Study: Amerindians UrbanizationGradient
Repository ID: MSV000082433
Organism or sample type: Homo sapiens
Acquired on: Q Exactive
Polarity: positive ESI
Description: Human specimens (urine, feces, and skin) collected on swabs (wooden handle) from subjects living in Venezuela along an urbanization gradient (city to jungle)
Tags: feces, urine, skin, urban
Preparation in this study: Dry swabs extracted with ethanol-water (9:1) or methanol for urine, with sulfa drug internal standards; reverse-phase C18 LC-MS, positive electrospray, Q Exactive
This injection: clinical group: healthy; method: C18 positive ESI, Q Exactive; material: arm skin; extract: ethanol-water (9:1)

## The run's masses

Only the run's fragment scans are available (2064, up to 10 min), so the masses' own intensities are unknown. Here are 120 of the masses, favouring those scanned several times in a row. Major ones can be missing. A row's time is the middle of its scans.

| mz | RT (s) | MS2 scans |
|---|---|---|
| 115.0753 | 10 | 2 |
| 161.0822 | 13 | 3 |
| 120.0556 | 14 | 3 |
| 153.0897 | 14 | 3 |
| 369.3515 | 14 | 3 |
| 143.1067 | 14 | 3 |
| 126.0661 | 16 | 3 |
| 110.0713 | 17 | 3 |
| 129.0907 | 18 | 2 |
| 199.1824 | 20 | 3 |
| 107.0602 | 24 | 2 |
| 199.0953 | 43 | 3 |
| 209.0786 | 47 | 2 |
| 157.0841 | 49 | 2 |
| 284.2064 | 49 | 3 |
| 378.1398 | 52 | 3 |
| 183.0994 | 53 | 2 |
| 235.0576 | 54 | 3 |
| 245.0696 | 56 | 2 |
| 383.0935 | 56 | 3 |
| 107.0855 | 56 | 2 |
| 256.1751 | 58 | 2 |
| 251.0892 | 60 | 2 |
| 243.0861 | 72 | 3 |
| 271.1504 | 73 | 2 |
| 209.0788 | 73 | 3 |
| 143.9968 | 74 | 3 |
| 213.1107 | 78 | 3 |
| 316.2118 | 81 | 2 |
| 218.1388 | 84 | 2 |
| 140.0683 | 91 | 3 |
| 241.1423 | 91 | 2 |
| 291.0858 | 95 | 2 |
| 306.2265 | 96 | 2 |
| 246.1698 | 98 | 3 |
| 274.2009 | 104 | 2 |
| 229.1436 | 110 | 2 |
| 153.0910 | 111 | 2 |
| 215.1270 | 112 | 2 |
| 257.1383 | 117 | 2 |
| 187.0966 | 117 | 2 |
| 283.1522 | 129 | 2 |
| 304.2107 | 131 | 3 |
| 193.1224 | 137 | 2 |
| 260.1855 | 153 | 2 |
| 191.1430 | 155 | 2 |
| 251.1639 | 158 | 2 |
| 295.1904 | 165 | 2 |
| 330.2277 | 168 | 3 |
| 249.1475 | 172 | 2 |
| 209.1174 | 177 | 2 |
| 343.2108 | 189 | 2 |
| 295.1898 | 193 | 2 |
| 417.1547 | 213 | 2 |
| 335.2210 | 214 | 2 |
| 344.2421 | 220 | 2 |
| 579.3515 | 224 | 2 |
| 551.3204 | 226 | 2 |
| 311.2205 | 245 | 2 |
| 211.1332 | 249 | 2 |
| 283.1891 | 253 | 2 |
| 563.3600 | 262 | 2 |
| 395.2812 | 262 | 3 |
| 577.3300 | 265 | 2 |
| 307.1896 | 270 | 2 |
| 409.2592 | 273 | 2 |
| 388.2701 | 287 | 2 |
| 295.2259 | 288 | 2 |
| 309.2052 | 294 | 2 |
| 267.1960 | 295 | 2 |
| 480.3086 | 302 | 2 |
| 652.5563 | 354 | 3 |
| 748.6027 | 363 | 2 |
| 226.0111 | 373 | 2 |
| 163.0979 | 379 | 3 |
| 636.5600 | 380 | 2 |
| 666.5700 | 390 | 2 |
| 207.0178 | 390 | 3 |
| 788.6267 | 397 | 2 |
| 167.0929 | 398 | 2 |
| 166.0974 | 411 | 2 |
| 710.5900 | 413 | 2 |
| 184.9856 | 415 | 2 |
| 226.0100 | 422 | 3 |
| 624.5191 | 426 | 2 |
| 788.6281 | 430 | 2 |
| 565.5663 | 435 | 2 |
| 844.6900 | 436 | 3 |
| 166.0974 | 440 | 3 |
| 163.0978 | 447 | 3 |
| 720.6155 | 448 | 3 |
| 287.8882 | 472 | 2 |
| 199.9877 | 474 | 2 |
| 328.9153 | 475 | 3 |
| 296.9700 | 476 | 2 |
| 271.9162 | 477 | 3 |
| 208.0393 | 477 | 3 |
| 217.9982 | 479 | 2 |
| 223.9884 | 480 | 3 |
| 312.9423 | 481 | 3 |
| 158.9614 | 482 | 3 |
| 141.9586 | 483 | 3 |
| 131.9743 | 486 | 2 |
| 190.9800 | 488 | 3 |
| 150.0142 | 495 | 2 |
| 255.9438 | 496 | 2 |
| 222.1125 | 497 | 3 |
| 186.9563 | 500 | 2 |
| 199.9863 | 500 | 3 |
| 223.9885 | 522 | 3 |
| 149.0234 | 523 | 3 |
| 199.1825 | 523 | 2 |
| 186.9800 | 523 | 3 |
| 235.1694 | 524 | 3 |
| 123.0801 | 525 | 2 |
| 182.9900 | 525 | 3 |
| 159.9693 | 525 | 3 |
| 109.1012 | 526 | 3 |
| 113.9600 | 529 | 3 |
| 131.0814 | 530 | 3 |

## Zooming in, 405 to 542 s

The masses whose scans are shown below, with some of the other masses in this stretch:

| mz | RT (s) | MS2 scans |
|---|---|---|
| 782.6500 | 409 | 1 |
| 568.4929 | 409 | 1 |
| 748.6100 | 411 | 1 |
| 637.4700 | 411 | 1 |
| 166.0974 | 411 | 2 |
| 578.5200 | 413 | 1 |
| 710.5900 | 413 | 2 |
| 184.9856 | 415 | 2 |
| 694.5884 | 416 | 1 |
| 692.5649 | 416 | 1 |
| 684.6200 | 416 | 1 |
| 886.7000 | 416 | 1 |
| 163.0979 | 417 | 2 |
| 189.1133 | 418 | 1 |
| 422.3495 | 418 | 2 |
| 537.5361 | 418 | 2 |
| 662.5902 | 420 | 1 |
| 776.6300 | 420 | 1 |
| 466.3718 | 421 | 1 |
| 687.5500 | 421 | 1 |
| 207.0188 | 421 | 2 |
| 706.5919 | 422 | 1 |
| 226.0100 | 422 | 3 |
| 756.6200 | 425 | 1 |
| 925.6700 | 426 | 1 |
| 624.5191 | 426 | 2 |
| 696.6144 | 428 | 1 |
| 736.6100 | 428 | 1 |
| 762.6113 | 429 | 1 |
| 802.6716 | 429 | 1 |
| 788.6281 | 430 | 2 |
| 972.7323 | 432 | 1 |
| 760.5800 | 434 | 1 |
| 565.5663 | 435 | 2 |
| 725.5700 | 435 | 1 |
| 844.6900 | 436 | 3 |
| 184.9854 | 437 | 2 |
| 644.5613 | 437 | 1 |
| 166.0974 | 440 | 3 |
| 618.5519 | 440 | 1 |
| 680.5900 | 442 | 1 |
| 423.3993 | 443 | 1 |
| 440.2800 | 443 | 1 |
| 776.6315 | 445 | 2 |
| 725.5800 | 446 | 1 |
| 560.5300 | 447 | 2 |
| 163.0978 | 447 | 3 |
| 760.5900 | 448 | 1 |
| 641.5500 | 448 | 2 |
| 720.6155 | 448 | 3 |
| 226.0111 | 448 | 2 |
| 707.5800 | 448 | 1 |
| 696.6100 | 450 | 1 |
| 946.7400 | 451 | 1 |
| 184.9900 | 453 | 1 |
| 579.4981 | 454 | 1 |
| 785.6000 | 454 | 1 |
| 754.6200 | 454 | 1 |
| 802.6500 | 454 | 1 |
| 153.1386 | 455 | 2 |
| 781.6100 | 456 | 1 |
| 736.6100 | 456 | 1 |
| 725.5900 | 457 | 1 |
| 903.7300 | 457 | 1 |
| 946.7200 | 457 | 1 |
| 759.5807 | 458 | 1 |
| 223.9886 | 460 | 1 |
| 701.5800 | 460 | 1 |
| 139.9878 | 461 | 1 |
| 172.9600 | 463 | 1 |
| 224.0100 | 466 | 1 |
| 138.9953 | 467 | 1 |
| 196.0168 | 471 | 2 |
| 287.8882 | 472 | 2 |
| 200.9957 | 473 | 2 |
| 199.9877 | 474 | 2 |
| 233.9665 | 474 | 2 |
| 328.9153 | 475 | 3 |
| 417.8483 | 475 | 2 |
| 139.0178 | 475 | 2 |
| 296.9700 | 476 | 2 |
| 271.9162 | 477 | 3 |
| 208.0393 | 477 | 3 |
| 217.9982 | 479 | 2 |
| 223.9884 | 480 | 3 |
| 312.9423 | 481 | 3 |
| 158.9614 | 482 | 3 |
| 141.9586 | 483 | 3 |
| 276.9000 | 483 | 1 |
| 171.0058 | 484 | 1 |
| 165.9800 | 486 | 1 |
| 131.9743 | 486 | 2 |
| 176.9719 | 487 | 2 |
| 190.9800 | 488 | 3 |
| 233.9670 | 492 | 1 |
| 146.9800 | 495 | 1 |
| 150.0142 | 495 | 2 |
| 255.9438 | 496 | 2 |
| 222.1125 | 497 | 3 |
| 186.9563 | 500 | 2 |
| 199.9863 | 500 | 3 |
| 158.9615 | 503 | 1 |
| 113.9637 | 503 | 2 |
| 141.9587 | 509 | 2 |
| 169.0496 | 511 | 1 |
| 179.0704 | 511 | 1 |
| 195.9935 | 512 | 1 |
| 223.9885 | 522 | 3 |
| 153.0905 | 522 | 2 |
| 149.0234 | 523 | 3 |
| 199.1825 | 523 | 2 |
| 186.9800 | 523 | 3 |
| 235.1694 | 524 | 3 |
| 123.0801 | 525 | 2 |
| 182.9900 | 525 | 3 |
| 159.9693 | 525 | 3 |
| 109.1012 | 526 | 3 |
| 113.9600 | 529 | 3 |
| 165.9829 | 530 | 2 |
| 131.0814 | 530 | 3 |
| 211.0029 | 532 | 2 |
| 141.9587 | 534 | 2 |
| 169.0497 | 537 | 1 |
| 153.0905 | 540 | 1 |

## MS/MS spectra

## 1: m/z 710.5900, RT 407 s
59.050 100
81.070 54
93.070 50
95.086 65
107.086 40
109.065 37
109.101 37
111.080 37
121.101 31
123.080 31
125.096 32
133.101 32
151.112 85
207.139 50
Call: Ranked ion formulas (unconfirmed): C42H80NO7+ 0.27. Small ions: 151.112 C10H15O+, 109.101 C8H13+, 107.086 C8H11+, 95.086 C7H11+, 93.070 C7H9+, 81.070 C6H9+, 59.050 C3H7O+.

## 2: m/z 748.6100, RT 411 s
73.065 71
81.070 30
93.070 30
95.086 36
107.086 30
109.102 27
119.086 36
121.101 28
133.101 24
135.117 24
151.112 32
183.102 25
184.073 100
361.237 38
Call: Small ions: 135.117 C10H15+, 119.086 C9H11+, 109.102 C8H13+, 107.086 C8H11+, 95.086 C7H11+, 93.070 C7H9+, 81.070 C6H9+, 73.065 C4H9O+.

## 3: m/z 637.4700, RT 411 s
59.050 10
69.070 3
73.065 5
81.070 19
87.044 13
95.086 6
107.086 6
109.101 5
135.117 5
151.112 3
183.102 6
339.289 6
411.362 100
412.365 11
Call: Ranked ion formulas (unconfirmed): C37H65O8+ 0.18. Small ions: 135.117 C10H15+, 109.101 C8H13+, 107.086 C8H11+, 95.086 C7H11+, 87.044 C4H7O2+, 81.070 C6H9+, 73.065 C4H9O+, 59.050 C3H7O+.

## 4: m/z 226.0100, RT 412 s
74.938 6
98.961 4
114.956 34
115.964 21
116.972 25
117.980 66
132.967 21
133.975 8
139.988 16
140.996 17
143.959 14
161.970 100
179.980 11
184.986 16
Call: Reads as inorganic or metal-containing ion. Estimated probability 0.80.

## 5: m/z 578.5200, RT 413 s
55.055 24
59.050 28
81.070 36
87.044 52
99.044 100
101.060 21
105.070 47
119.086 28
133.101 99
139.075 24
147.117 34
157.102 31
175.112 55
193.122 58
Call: Small ions: 157.102 C12H13+, 147.117 C11H15+, 119.086 C9H11+, 105.070 C8H9+, 101.060 C5H9O2+, 87.044 C4H7O2+, 81.070 C6H9+, 59.050 C3H7O+, 55.055 C4H7+.

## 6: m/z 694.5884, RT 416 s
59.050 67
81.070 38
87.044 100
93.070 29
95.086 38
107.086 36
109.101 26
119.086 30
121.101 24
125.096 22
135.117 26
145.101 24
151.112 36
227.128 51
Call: Ranked ion formulas (unconfirmed): C42H81NO4P+ 0.20. Small ions: 145.101 C11H13+, 135.117 C10H15+, 119.086 C9H11+, 109.101 C8H13+, 107.086 C8H11+, 95.086 C7H11+, 93.070 C7H9+, 87.044 C4H7O2+, 81.070 C6H9+, 59.050 C3H7O+.

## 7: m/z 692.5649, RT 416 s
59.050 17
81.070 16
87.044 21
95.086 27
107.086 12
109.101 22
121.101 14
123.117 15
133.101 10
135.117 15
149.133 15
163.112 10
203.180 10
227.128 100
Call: Likely formula C38H74O9 ([M+NH4]+, ion C38H78NO9+). This scan alone may not settle the call. Estimated probability 0.82.
Chance of each structure for C38H74O9 [M+NH4]+:
0.18 CCCCCCCCCCCCCC(=O)OCCOCCOCCOCCOCCOCCOC(=O)CCCCCCCCCCC (in silico)
0.82 something else
Peaks:
59.050: C3H7O+
81.070: C6H9+
87.044: C4H7O2+
95.086: C7H11+
107.086: C8H11+
109.101: C8H13+
123.117: C9H15+
135.117: C10H15+
149.133: C11H17+
163.112: C11H15O+
203.180: C15H23+
227.128: C12H19O4+

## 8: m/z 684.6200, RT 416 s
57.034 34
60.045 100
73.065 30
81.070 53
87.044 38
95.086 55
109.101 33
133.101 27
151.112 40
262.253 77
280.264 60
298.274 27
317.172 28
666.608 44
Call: Mass differences fit H2O to 666.608. Small ions: 109.101 C8H13+, 95.086 C7H11+, 87.044 C4H7O2+, 81.070 C6H9+, 73.065 C4H9O+, 60.045 C2H6NO+, 57.034 C3H5O+.

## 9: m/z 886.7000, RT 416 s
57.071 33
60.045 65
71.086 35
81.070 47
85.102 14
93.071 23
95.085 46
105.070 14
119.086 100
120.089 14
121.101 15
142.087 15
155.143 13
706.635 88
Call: Mass differences fit C6H12O6 to 706.635. Small ions: 155.143 C10H19O+, 142.087 C7H12NO2+, 119.086 C9H11+, 105.070 C8H9+, 95.085 C7H11+, 93.071 C7H9+, 85.102 C6H13+, 81.070 C6H9+, 71.086 C5H11+, 60.045 C2H6NO+, 57.071 C4H9+.

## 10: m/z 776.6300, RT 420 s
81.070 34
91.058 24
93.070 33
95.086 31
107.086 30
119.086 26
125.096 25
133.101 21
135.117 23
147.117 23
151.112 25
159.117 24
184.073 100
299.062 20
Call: Small ions: 159.117 C12H15+, 151.112 C10H15O+, 147.117 C11H15+, 135.117 C10H15+, 119.086 C9H11+, 107.086 C8H11+, 95.086 C7H11+, 93.070 C7H9+, 81.070 C6H9+.

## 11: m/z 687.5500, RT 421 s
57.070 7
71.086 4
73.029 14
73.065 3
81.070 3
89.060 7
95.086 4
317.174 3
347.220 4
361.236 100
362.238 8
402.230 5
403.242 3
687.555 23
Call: Ranked ion formulas (unconfirmed): C38H75N2O8+ 0.18. Small ions: 89.060 C4H9O2+, 73.029 C3H5O2+, 57.070 C4H9+.

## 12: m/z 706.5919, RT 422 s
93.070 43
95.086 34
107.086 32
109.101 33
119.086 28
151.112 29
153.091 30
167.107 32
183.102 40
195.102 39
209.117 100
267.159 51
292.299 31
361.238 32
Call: Best ion formula, uncertain: C41H81NNaO6+. This ion alone may not settle the call. Estimated probability 0.62.
Peaks:
93.070: C7H9+
95.086: C7H11+
107.086: C8H11+
109.101: C8H13+
119.086: C9H11+
151.112: C10H15O+
153.091: C9H13O2+
167.107: C10H15O2+
183.102: C10H15O3+
195.102: C11H15O3+
209.117: C12H17O3+
267.159: C15H23O4+

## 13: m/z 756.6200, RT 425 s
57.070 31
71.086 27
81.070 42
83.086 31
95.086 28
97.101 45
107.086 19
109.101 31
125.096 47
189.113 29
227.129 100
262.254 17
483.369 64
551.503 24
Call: Small ions: 109.101 C8H13+, 107.086 C8H11+, 97.101 C7H13+, 95.086 C7H11+, 83.086 C6H11+, 81.070 C6H9+, 71.086 C5H11+, 57.070 C4H9+.

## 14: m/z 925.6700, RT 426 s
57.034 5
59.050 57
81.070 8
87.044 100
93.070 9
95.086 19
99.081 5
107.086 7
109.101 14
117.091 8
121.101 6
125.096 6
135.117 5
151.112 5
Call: Small ions: 151.112 C10H15O+, 135.117 C10H15+, 109.101 C8H13+, 107.086 C8H11+, 95.086 C7H11+, 93.070 C7H9+, 87.044 C4H7O2+, 81.070 C6H9+, 59.050 C3H7O+.

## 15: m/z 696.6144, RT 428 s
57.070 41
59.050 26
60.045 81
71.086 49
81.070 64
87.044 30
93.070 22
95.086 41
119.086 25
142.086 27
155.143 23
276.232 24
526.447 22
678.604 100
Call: Best ion formula, uncertain: C42H82NO6+. This scan alone may not settle the call. Estimated probability 0.79.
Peaks:
57.070: C4H9+
59.050: C3H7O+
60.045: C2H6NO+
71.086: C5H11+
81.070: C6H9+
87.044: C4H7O2+
93.070: C7H9+
95.086: C7H11+
119.086: C9H11+
142.086: C7H12NO2+
155.143: C10H19O+
276.232: C18H30NO+
526.447: C31H60NO5+
678.604: C42H80NO5+ loss of H2O

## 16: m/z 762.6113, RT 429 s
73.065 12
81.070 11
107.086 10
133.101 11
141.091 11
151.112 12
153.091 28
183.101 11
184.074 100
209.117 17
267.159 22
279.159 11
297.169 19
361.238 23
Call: Small ions: 107.086 C8H11+, 81.070 C6H9+, 73.065 C4H9O+.

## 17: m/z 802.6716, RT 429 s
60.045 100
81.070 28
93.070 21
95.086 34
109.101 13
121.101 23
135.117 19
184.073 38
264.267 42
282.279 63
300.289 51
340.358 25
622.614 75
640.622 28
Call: Mass differences fit C6H10O5 to 640.622. Small ions: 135.117 C10H15+, 109.101 C8H13+, 95.086 C7H11+, 93.070 C7H9+, 81.070 C6H9+, 60.045 C2H6NO+.

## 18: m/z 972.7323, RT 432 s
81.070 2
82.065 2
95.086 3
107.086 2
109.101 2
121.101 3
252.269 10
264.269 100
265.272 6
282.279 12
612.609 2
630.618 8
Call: Likely formula C54H101NO13 ([M+H]+, ion C54H102NO13+). Estimated probability 0.98.
Peaks:
252.269: C17H34N+
264.269: C18H34N+
282.279: C18H36NO+
630.618: C42H80NO2+

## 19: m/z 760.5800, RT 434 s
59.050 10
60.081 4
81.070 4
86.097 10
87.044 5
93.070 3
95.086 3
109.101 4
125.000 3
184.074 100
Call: The ion is C42H83NO8P+. Estimated probability 0.96.
Peaks:
59.050: C3H7O+
86.097: C5H12N+
87.044: C4H7O2+
184.074: C5H15NO4P+

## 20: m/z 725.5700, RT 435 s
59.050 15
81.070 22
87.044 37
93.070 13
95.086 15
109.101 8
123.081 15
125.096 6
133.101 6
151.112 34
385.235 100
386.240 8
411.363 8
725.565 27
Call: Small ions: 151.112 C10H15O+, 109.101 C8H13+, 95.086 C7H11+, 93.070 C7H9+, 87.044 C4H7O2+, 81.070 C6H9+, 59.050 C3H7O+.

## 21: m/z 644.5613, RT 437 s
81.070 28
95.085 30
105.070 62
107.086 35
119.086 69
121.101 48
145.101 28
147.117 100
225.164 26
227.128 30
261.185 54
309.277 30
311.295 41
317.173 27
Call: Best ion formula, uncertain: C41H74NO4+.
Peaks:
81.070: C6H9+
95.085: C7H11+
105.070: C8H9+
107.086: C8H11+
119.086: C9H11+
145.101: C11H13+
147.117: C11H15+
225.164: C17H21+
227.128: C12H19O4+
261.185: C17H25O2+
311.295: C20H39O2+

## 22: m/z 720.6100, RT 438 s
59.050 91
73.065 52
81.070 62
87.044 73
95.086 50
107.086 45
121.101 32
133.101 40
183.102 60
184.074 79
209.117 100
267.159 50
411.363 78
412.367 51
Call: Small ions: 107.086 C8H11+, 95.086 C7H11+, 87.044 C4H7O2+, 81.070 C6H9+, 73.065 C4H9O+, 59.050 C3H7O+.

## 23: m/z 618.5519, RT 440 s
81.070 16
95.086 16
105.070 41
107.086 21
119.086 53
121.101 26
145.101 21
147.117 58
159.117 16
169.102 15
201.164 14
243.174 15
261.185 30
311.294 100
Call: Small ions: 169.102 C13H13+, 159.117 C12H15+, 147.117 C11H15+, 145.101 C11H13+, 119.086 C9H11+, 107.086 C8H11+, 105.070 C8H9+, 95.086 C7H11+, 81.070 C6H9+.

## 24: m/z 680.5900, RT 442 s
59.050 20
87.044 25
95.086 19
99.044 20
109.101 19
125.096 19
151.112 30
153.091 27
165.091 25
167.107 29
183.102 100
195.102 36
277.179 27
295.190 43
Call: Small ions: 151.112 C10H15O+, 109.101 C8H13+, 99.044 C5H7O2+, 95.086 C7H11+, 87.044 C4H7O2+, 59.050 C3H7O+.

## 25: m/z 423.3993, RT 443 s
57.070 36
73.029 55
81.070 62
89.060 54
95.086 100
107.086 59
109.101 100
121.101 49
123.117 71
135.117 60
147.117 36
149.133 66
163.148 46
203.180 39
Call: The ion is C31H51+. Estimated probability 0.92.
Peaks:
57.070: C4H9+
81.070: C6H9+
95.086: C7H11+
107.086: C8H11+
109.101: C8H13+
123.117: C9H15+
135.117: C10H15+
147.117: C11H15+
149.133: C11H17+
163.148: C12H19+
203.180: C15H23+

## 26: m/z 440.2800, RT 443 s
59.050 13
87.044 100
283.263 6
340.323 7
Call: Ranked ion formulas (unconfirmed): C27H38NO4+ 0.87. If right, neutral C27H37NO4, [M+H]+. If C27H38NO4+: fragment formulas: 87.044 C4H7O2+, 59.050 C3H7O+.

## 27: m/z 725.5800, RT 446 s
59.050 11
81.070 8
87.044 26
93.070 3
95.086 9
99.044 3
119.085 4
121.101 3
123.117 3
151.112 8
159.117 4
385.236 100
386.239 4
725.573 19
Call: Small ions: 95.086 C7H11+, 87.044 C4H7O2+, 81.070 C6H9+, 59.050 C3H7O+.

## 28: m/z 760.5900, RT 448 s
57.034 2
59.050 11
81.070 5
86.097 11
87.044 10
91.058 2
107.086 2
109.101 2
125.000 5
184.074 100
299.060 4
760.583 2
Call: The ion is C42H83NO8P+. Estimated probability 0.96.
Peaks:
59.050: C3H7O+
81.070: C6H9+
86.097: C5H12N+
87.044: C4H7O2+
125.000: C2H6O4P+
184.074: C5H15NO4P+
760.583: C42H83NO8P+ precursor

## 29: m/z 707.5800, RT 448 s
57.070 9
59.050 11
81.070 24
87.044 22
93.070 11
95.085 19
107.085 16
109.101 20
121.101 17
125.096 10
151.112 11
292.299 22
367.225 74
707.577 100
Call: Ranked ion formulas (unconfirmed): C38H79N2O9+ 0.13. Small ions: 109.101 C8H13+, 107.085 C8H11+, 95.085 C7H11+, 93.070 C7H9+, 87.044 C4H7O2+, 81.070 C6H9+, 59.050 C3H7O+, 57.070 C4H9+.

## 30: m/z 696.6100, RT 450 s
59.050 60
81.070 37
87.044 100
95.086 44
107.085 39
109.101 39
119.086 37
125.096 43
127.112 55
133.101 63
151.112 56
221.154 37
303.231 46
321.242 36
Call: Ranked ion formulas (unconfirmed): C42H82NO6+ 0.40. Small ions: 151.112 C10H15O+, 119.086 C9H11+, 109.101 C8H13+, 107.085 C8H11+, 95.086 C7H11+, 87.044 C4H7O2+, 81.070 C6H9+, 59.050 C3H7O+.

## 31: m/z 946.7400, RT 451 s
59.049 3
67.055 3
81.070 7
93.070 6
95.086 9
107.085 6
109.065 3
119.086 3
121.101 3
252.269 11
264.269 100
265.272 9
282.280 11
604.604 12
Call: Small ions: 107.085 C8H11+, 95.086 C7H11+, 93.070 C7H9+, 81.070 C6H9+.

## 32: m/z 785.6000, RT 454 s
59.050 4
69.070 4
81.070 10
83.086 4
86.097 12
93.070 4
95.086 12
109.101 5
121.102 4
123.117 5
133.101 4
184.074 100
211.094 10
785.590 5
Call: Small ions: 123.117 C9H15+, 109.101 C8H13+, 95.086 C7H11+, 86.097 C5H12N+, 81.070 C6H9+.

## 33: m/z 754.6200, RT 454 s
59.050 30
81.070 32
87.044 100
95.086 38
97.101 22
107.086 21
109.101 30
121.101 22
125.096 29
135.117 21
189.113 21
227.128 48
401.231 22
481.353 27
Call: Ranked ion formulas (unconfirmed): C44H84NO8+ 0.84. If right, neutral C44H83NO8, [M+H]+. If C44H84NO8+: peaks explained: 481.353 C28H49O6+, 401.231 C24H33O5+, 227.128 C12H19O4+, 189.113 C9H17O4+, 135.117 C10H15+, 109.101 C8H13+, 107.086 C8H11+, 97.101 C7H13+, 95.086 C7H11+, 87.044 C4H7O2+, 81.070 C6H9+, 59.050 C3H7O+.

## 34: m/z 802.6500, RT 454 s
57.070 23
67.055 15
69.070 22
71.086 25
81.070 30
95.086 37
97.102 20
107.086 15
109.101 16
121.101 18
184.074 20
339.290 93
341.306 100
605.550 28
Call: Small ions: 109.101 C8H13+, 107.086 C8H11+, 97.102 C7H13+, 95.086 C7H11+, 81.070 C6H9+, 71.086 C5H11+, 69.070 C5H9+, 67.055 C5H7+, 57.070 C4H9+.

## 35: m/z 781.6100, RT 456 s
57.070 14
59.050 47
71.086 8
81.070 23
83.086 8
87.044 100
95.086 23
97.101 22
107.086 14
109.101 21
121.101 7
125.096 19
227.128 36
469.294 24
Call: Small ions: 109.101 C8H13+, 107.086 C8H11+, 97.101 C7H13+, 95.086 C7H11+, 87.044 C4H7O2+, 83.086 C6H11+, 81.070 C6H9+, 71.086 C5H11+, 59.050 C3H7O+, 57.070 C4H9+.

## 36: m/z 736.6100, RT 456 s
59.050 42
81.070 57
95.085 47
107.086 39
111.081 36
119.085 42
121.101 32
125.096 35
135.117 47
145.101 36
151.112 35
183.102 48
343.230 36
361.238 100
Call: Ranked ion formulas (unconfirmed): C44H82NO7+ 0.63. If right, neutral C44H81NO7, [M+H]+. If C44H82NO7+: assigned product ions: 361.238 C22H33O4+, 183.102 C10H15O3+, 151.112 C10H15O+, 145.101 C11H13+, 135.117 C10H15+, 119.085 C9H11+, 111.081 C7H11O+, 107.086 C8H11+, 95.085 C7H11+, 81.070 C6H9+, 59.050 C3H7O+.

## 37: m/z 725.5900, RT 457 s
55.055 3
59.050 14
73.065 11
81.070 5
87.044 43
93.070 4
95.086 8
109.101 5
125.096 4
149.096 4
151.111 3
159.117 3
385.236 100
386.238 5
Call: Best ion formula, uncertain: C41H82NaO8+. This ion alone may not settle the call. Estimated probability 0.67.
Peaks:
59.050: C3H7O+
73.065: C4H9O+
81.070: C6H9+
87.044: C4H7O2+
93.070: C7H9+
95.086: C7H11+
109.101: C8H13+

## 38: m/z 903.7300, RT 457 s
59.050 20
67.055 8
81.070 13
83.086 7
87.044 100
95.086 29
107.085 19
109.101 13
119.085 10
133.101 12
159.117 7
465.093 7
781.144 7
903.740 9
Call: Best ion formula, uncertain: C57H98NaO6+.

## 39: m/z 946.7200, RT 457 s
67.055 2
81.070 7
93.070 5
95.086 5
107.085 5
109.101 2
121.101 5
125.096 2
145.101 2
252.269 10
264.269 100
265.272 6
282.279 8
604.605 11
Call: Likely formula C52H99NO13 ([M+H]+, ion C52H100NO13+). Estimated probability 0.95. Class: Sphingolipids.
Peaks:
81.070: C6H9+
93.070: C7H9+
95.086: C7H11+
107.085: C8H11+
252.269: C17H34N+
264.269: C18H34N+
282.279: C18H36NO+
604.605: C40H78NO2+

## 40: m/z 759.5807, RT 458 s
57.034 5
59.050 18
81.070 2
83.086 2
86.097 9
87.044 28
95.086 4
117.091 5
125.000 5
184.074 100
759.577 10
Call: Small ions: 87.044 C4H7O2+, 86.097 C5H12N+, 59.050 C3H7O+.

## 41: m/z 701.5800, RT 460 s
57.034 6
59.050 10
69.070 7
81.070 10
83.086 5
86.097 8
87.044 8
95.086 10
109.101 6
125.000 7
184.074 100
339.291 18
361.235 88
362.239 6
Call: Small ions: 109.101 C8H13+, 95.086 C7H11+, 87.044 C4H7O2+, 86.097 C5H12N+, 83.086 C6H11+, 81.070 C6H9+, 69.070 C5H9+, 59.050 C3H7O+, 57.034 C3H5O+.

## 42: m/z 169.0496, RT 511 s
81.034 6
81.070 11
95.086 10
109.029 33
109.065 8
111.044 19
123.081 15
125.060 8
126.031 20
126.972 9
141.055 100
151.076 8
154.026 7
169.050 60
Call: Likely formula C8H8O4 ([M+H]+, ion C8H9O4+). Estimated probability 0.81.
Peaks:
81.034: C5H5O+ loss of C3H4O3
81.070: C6H9+ loss of C2O4
109.029: C6H5O2+ loss of C2H4O2
111.044: C6H7O2+ loss of C2H2O2
125.060: C7H9O2+ loss of CO2
126.031: C6H6O3+•
141.055: C7H9O3+ loss of CO
169.050: C8H9O4+ precursor

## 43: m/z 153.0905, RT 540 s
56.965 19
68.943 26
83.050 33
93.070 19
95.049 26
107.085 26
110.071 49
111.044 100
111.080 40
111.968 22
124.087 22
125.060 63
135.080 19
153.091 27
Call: Best ion formula, uncertain: C9H13O2+. Estimated probability 0.78.
Peaks:
83.050: C5H7O+ loss of C4H6O
93.070: C7H9+ loss of C2H4O2
95.049: C6H7O+ loss of C3H6O
107.085: C8H11+ loss of CH2O2
111.044: C6H7O2+ loss of C3H6
111.080: C7H11O+ loss of C2H2O
125.060: C7H9O2+ loss of C2H4
135.080: C9H11O+ loss of H2O
153.091: C9H13O2+ precursor

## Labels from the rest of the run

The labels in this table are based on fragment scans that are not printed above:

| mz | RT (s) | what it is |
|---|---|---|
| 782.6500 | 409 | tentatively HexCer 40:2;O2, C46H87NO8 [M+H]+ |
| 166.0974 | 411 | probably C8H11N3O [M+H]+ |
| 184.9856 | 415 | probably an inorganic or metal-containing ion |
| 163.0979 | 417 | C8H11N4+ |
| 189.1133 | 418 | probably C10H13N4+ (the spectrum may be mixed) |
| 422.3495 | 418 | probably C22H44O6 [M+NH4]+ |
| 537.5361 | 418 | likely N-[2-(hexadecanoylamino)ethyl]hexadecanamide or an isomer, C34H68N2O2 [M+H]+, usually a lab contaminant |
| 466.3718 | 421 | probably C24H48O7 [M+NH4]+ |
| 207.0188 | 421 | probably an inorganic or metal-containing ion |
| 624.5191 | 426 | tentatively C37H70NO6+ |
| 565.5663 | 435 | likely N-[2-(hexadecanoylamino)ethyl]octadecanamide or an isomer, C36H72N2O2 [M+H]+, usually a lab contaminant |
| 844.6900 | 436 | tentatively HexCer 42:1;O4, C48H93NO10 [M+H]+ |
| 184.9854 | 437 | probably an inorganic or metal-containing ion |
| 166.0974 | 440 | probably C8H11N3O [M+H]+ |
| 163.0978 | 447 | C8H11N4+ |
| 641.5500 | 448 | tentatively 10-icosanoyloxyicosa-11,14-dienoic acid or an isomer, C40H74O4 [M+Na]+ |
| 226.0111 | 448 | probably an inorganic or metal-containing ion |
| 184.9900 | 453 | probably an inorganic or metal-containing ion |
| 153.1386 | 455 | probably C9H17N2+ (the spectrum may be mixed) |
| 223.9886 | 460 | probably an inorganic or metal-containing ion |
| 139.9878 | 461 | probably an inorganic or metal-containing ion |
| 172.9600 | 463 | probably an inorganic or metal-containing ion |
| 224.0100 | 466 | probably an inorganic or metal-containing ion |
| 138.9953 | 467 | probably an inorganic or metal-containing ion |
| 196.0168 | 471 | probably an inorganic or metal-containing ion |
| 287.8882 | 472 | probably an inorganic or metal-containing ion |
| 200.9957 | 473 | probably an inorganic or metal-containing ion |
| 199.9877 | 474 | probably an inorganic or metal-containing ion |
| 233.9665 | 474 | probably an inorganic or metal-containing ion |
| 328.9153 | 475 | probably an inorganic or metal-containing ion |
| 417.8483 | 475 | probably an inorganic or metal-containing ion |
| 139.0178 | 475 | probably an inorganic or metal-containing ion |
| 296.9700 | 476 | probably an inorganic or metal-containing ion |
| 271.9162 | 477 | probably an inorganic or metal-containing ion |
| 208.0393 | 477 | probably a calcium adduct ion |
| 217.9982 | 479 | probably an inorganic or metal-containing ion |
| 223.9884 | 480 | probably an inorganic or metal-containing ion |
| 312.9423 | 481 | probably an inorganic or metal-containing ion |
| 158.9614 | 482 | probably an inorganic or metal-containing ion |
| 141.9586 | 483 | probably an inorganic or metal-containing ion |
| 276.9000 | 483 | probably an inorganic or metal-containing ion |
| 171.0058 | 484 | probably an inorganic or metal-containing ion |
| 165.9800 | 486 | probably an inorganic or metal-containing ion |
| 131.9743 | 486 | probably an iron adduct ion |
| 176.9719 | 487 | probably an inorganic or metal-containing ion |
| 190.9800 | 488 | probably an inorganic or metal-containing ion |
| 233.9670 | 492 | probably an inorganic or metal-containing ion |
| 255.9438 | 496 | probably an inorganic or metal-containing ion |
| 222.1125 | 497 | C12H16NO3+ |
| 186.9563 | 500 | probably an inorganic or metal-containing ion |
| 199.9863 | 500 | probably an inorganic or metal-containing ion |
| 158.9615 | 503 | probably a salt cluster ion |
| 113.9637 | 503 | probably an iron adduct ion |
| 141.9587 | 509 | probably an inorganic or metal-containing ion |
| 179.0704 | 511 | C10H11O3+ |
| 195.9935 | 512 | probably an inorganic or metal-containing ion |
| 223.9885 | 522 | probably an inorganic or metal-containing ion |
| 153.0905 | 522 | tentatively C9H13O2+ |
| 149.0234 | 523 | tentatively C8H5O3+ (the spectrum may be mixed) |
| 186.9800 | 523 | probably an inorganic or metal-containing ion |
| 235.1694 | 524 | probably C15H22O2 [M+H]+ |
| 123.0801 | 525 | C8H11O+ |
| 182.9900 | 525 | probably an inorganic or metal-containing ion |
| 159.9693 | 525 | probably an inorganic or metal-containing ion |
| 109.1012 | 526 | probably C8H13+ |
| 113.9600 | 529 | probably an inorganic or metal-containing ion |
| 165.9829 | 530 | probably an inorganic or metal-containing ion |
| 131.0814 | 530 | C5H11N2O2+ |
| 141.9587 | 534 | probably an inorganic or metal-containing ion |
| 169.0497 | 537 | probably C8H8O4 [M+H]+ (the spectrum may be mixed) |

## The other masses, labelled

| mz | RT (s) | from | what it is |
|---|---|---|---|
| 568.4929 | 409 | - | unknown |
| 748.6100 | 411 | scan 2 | unknown |
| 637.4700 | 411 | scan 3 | unknown |
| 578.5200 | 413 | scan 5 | unknown |
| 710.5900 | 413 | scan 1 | unknown |
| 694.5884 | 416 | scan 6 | unknown |
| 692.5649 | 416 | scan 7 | probably C38H74O9 [M+NH4]+ |
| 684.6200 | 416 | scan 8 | unknown |
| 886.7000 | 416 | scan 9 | unknown |
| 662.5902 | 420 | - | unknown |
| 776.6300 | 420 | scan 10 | unknown |
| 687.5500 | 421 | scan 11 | unknown |
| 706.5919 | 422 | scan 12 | tentatively C41H81NNaO6+ |
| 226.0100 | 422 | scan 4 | probably an inorganic or metal-containing ion |
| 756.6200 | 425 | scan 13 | unknown |
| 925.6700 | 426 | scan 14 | unknown |
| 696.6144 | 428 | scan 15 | tentatively C42H82NO6+ |
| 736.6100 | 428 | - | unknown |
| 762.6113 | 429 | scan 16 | unknown |
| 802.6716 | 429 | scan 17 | unknown |
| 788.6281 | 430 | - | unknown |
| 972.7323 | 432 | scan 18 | probably C54H101NO13 [M+H]+ |
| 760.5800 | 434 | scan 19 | C42H83NO8P+ |
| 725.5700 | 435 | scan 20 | unknown |
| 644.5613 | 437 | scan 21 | tentatively C41H74NO4+ |
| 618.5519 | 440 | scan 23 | unknown |
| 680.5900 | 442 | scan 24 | unknown |
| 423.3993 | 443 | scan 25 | C31H51+ |
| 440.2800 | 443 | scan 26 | unknown |
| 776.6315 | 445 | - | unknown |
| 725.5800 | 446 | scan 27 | unknown |
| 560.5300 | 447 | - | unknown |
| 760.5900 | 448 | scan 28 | C42H83NO8P+ |
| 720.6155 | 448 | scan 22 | unknown |
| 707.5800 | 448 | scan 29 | unknown |
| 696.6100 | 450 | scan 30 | unknown |
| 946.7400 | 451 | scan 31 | unknown |
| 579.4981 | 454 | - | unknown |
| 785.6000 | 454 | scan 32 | unknown |
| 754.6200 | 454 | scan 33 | unknown |
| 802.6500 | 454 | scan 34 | unknown |
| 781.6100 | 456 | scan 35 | unknown |
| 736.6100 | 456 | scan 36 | unknown |
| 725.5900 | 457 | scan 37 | tentatively C41H82NaO8+ |
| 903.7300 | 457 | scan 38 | perhaps an isotope peak of C57H98NaO6+ |
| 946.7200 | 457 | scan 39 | probably C52H99NO13 [M+H]+ |
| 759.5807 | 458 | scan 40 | unknown |
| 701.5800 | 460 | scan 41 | unknown |
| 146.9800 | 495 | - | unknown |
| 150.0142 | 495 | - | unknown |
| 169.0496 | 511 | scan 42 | probably C8H8O4 [M+H]+ |
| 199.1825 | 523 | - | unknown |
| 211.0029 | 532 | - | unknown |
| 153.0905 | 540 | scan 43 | tentatively C9H13O2+ |